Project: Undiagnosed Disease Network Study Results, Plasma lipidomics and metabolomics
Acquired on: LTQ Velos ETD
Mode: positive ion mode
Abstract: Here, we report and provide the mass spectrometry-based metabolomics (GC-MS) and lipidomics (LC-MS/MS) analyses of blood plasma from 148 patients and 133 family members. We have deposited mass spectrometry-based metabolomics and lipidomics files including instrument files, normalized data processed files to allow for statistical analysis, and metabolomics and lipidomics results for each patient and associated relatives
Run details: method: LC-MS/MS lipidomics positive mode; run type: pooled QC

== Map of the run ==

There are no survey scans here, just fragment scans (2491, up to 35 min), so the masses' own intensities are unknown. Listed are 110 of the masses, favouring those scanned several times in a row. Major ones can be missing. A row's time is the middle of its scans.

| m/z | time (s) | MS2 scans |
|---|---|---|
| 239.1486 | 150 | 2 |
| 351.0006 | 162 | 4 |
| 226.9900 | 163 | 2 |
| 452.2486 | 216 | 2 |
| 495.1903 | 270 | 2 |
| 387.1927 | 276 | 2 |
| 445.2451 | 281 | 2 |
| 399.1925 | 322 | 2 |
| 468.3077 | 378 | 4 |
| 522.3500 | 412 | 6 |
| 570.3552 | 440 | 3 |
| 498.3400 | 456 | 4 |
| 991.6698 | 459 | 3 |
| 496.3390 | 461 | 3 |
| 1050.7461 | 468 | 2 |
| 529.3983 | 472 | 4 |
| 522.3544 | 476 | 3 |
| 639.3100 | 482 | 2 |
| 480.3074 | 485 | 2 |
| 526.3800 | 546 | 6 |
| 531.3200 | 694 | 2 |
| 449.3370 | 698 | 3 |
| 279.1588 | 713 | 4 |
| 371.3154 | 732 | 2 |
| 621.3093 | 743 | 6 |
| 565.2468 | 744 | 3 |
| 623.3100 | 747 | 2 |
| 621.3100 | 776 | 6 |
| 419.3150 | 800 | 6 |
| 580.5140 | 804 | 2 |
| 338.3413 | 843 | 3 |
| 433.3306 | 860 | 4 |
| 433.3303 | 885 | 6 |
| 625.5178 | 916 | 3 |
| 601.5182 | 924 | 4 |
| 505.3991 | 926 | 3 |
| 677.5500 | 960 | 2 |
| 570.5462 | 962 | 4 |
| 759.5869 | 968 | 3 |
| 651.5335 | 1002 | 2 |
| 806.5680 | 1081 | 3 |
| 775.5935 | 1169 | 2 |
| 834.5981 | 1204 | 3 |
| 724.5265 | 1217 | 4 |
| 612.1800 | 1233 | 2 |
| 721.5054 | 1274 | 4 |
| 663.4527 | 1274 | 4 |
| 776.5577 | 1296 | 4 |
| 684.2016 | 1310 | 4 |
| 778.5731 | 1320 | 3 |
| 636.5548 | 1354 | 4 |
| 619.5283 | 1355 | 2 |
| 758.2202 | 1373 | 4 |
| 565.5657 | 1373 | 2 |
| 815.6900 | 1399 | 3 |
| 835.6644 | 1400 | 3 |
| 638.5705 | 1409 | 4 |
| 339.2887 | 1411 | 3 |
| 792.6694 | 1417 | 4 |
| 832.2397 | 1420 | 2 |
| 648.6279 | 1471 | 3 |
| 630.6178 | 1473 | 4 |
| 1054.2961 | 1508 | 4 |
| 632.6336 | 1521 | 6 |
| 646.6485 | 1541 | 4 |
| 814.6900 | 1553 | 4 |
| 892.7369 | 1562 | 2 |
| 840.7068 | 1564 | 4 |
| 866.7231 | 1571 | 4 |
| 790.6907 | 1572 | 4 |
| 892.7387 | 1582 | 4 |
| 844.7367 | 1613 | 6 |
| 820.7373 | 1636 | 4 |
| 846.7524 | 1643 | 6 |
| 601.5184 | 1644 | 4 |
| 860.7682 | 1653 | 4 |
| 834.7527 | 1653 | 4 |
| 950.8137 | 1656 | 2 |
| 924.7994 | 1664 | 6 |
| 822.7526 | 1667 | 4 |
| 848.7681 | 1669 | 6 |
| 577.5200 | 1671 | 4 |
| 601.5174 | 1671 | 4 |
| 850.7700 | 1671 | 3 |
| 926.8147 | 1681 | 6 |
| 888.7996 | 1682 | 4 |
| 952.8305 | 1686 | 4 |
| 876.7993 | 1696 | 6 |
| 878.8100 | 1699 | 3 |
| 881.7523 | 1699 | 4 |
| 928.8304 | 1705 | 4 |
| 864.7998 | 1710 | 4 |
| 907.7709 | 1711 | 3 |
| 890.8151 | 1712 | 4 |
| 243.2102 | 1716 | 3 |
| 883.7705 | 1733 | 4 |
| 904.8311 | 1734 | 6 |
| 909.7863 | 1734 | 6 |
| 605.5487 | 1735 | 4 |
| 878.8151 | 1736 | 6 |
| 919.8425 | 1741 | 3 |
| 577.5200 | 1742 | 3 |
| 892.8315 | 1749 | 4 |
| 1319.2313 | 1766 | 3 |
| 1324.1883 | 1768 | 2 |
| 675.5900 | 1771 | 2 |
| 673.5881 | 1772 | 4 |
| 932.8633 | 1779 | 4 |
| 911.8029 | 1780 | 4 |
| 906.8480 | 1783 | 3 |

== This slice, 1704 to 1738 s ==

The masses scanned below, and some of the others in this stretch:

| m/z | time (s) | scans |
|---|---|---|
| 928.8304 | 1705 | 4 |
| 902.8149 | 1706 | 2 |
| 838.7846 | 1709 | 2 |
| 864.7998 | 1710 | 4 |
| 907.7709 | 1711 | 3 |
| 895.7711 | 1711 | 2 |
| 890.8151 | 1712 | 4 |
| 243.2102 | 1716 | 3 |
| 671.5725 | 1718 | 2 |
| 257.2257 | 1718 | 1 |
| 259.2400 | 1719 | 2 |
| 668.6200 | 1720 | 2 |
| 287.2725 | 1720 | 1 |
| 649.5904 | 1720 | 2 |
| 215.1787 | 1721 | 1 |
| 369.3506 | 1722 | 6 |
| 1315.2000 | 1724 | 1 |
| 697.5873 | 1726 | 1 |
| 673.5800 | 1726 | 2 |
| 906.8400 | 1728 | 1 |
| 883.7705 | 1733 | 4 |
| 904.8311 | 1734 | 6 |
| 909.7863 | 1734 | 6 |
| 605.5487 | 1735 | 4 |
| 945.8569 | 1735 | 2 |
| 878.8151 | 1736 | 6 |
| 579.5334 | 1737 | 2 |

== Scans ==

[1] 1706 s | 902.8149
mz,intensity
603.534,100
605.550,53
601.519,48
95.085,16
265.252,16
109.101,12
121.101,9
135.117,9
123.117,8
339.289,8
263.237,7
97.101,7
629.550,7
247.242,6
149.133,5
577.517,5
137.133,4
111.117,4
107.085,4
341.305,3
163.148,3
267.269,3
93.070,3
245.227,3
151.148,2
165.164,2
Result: Lipid: TG 54:3 (C57H104O6, [M+NH4]+). Only the total of carbons and double bonds is known.
Peak formulas, by exact mass:
  m/z 95.085 C7H11+
  m/z 97.101 C7H13+
  m/z 109.101 C8H13+
  m/z 121.101 C9H13+
  m/z 123.117 C9H15+
  m/z 135.117 C10H15+
  m/z 149.133 C11H17+
  m/z 247.242 C18H31+
  m/z 263.237 C18H31O+
  m/z 265.252 C18H33O+
  m/z 339.289 C21H39O3+
  m/z 577.517 C37H69O4+
  m/z 601.519 C39H69O4+
  m/z 603.534 C39H71O4+
  m/z 605.550 C39H73O4+
  m/z 629.550 C41H73O4+

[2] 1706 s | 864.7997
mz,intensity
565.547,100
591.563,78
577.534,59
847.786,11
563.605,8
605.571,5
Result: Ion formula C54H106NO6+; adduct and structure open. A better scan would help confirm this.

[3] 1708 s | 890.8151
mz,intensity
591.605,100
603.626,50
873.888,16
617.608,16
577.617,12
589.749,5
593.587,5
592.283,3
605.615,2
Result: Ion formula C56H108NO6+; adduct and structure open. A better scan would help confirm this.

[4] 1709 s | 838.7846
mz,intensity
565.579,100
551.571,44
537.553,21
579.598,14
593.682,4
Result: Ion formula probably C52H104NO6+. A better scan would help confirm this.

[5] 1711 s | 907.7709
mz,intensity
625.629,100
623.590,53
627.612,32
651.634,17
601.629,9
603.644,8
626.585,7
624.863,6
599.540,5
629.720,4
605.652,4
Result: Comes out with scan 1, and together they fit one molecule, C57H104O6, as [M+NH4]+ there and [M+Na]+ here. So this ion is probably C57H104NaO6+.

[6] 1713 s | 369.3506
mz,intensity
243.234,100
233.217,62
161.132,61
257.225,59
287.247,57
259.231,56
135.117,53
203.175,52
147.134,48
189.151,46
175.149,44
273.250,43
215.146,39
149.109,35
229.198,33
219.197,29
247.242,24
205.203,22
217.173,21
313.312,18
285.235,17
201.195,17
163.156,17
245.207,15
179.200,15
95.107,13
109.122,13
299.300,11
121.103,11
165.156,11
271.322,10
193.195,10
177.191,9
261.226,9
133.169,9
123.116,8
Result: Ion formula probably C27H45+. A better scan would help confirm this. Some main peaks are unassigned, so the spectrum may be mixed.

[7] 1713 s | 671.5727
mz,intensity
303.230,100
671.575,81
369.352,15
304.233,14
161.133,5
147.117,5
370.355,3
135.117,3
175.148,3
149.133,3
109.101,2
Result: A weak lead: CE 18:2, C45H76O2, [M+Na]+.
Peak formulas, by exact mass:
  m/z 147.117 C11H15+
  m/z 161.133 C12H17+
  m/z 303.230 C18H32NaO2+
  m/z 369.352 C27H45+
  m/z 671.575 C45H76NaO2+ (precursor)

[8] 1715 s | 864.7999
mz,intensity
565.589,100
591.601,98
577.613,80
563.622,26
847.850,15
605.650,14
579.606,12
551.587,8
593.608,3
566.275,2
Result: Ion formula C54H106NO6+; adduct and structure open. A better scan would help confirm this.

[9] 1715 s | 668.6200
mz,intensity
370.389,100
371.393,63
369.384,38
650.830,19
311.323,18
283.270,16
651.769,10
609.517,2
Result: Ion formula probably C41H82NO5+. A better scan would help confirm this.

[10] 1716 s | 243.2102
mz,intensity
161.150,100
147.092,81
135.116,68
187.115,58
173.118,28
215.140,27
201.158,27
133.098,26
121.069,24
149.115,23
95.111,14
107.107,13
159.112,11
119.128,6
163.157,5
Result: Ion formula C18H27+; adduct and structure open. A better scan would help confirm this. Some main peaks are unassigned, so the spectrum may be mixed.

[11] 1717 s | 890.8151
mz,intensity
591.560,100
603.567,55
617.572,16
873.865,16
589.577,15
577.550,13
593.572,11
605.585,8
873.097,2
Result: Ion formula probably C56H108NO6+.
Peak formulas, by exact mass:
  m/z 605.585 C40H77O3+
  m/z 617.572 C37H77O6+

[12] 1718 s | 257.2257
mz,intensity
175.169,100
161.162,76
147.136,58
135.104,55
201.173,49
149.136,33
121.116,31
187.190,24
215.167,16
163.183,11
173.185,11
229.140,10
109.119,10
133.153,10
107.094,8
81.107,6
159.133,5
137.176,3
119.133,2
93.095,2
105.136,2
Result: Ion formula C19H29+; adduct and structure open. A better scan would help confirm this. Some main peaks are unassigned, so the spectrum may be mixed.

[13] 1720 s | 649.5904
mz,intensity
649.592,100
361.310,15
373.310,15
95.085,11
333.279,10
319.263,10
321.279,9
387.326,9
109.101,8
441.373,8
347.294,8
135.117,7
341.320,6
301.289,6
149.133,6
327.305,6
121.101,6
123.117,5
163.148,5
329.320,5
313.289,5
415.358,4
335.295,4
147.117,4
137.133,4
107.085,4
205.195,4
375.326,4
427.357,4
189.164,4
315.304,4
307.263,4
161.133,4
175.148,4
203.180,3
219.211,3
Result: Appears at about the same time as scan 7, and together they fit one molecule, C45H76O2, as [M+Na]+ there and [M+H]+ here. That would make the ion C45H77O2+.
Peak formulas, by exact mass:
  m/z 95.085 C7H11+
  m/z 107.085 C8H11+
  m/z 109.101 C8H13+
  m/z 121.101 C9H13+
  m/z 123.117 C9H15+
  m/z 135.117 C10H15+
  m/z 137.133 C10H17+
  m/z 147.117 C11H15+
  m/z 149.133 C11H17+
  m/z 161.133 C12H17+
  m/z 163.148 C12H19+
  m/z 175.148 C13H19+
  m/z 189.164 C14H21+
  m/z 203.180 C15H23+
  m/z 205.195 C15H25+
  m/z 219.211 C16H27+
  m/z 301.289 C22H37+
  m/z 307.263 C20H35O2+
  m/z 313.289 C23H37+
  m/z 315.304 C23H39+
  m/z 319.263 C21H35O2+
  m/z 321.279 C21H37O2+
  m/z 327.305 C24H39+
  m/z 329.320 C24H41+
  m/z 333.279 C22H37O2+
  m/z 335.295 C22H39O2+
  m/z 341.320 C25H41+
  m/z 347.294 C23H39O2+
  m/z 361.310 C24H41O2+
  m/z 373.310 C25H41O2+
  m/z 375.326 C25H43O2+
  m/z 387.326 C26H43O2+
  m/z 415.358 C28H47O2+
  m/z 427.357 C29H47O2+
  m/z 441.373 C30H49O2+
  m/z 649.592 C45H77O2+ (precursor)

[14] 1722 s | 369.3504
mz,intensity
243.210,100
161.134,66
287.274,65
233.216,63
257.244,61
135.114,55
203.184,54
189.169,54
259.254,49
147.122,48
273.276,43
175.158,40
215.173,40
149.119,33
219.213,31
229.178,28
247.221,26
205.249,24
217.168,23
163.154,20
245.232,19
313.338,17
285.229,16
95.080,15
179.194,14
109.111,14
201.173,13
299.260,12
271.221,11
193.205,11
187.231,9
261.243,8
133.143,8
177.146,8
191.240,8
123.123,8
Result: Ion formula probably C27H45+. A better scan would help confirm this. Some main peaks are unassigned, so the spectrum may be mixed.

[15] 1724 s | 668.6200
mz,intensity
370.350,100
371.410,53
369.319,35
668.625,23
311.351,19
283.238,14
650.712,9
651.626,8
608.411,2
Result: Ion formula probably C41H82NO5+. A better scan would help confirm this.

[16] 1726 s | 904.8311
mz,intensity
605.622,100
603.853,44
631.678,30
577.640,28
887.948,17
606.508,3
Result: Ion formula probably C57H110NO6+. A better scan would help confirm this.

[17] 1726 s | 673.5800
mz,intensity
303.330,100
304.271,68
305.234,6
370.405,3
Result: Ion formula probably C45H76NaO2+. The selected precursor is its M+2 isotope peak.

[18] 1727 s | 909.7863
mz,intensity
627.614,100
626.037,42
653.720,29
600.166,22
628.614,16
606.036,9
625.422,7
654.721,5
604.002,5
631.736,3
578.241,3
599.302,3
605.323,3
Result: Ion formula C57H106NaO6+; adduct and structure open. A better scan would help confirm this. Some main peaks are unassigned, so the spectrum may be mixed.

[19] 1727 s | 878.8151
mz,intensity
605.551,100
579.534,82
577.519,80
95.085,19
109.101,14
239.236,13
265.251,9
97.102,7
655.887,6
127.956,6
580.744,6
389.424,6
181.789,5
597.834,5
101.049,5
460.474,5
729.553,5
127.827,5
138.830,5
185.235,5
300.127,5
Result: Level 3: TG 52:1 | C55H104O6 | [M+NH4]+.
Peak formulas, by exact mass:
  m/z 95.085 C7H11+
  m/z 97.102 C7H13+
  m/z 109.101 C8H13+
  m/z 239.236 C16H31O+
  m/z 577.519 C37H69O4+
  m/z 579.534 C37H71O4+
  m/z 605.551 C39H73O4+

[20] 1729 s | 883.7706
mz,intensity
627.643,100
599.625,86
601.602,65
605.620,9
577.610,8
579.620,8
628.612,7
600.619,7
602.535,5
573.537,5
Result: Appears at about the same time as scan 19, and together they fit one molecule, C55H104O6, as [M+NH4]+ there and [M+Na]+ here. The ion is then C55H104NaO6+.

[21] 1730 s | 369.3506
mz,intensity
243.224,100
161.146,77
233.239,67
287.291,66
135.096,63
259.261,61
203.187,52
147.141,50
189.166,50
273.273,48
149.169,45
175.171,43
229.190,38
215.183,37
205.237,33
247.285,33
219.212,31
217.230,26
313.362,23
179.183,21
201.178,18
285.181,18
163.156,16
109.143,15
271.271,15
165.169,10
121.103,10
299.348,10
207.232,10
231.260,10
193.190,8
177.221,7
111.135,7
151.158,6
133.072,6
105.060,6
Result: Ion formula probably C27H45+. A better scan would help confirm this. Some main peaks are unassigned, so the spectrum may be mixed.

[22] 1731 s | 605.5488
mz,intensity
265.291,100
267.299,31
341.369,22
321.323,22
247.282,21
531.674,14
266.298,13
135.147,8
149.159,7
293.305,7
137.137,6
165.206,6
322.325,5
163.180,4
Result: Ion formula C39H73O4+; adduct and structure open. A better scan would help confirm this.

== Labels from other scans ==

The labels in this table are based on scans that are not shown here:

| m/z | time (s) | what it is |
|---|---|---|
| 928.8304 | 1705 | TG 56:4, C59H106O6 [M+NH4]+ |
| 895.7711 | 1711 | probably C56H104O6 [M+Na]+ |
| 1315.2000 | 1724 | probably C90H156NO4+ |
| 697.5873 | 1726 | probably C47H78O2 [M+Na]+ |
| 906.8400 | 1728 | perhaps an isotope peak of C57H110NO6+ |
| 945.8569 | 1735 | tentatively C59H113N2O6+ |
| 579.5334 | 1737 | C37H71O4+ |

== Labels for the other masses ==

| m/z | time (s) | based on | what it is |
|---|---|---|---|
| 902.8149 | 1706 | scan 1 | TG 54:3, C57H104O6 [M+NH4]+ |
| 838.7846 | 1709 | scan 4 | tentatively C52H104NO6+ |
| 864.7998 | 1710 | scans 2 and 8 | probably C54H106NO6+ |
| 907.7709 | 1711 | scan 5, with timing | probably [M+Na]+ of the molecule that gives 902.8149 (TG 54:3) |
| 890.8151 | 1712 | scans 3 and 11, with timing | probably [M+NH4]+ of the molecule that gives 895.7711 (C56H104O6) |
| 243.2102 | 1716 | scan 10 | probably C18H27+ (the spectrum may be mixed) |
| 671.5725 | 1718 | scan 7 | tentatively CE 18:2, C45H76O2 [M+Na]+ |
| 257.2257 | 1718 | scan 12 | probably C19H29+ (the spectrum may be mixed) |
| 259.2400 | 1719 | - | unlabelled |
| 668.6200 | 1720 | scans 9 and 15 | tentatively C41H82NO5+ |
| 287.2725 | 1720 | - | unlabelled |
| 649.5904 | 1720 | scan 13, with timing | probably [M+H]+ of the molecule that gives 671.5725 (tentatively CE 18:2) |
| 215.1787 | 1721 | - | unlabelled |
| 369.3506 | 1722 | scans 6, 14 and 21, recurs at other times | tentatively C27H45+ (the spectrum may be mixed) (perhaps background, or a peak's tail) |
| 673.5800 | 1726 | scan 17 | perhaps an isotope peak of C45H76NaO2+ |
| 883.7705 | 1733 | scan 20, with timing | probably [M+Na]+ of the molecule that gives 878.8151 (TG 52:1) |
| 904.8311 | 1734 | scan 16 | tentatively C57H110NO6+ |
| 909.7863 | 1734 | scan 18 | probably C57H106NaO6+ (the spectrum may be mixed) |
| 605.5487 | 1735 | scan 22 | probably C39H73O4+ |
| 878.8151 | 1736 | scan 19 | TG 52:1, C55H104O6 [M+NH4]+ |

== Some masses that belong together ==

- At 1706 s, 2 masses probably come from one molecule, TG 54:3 (C57H104O6): 902.8149 [M+NH4]+ and 907.7709 [M+Na]+.
- At 1711 s, 2 masses probably come from one molecule, C56H104O6: 895.7711 [M+Na]+ and 890.8151 [M+NH4]+.
- At 1718 s, 2 masses probably come from one molecule, tentatively CE 18:2 (C45H76O2): 671.5725 [M+Na]+ and 649.5904 [M+H]+.
- At 1736 s, 2 masses probably come from one molecule, TG 52:1 (C55H104O6): 878.8151 [M+NH4]+ and 883.7705 [M+Na]+.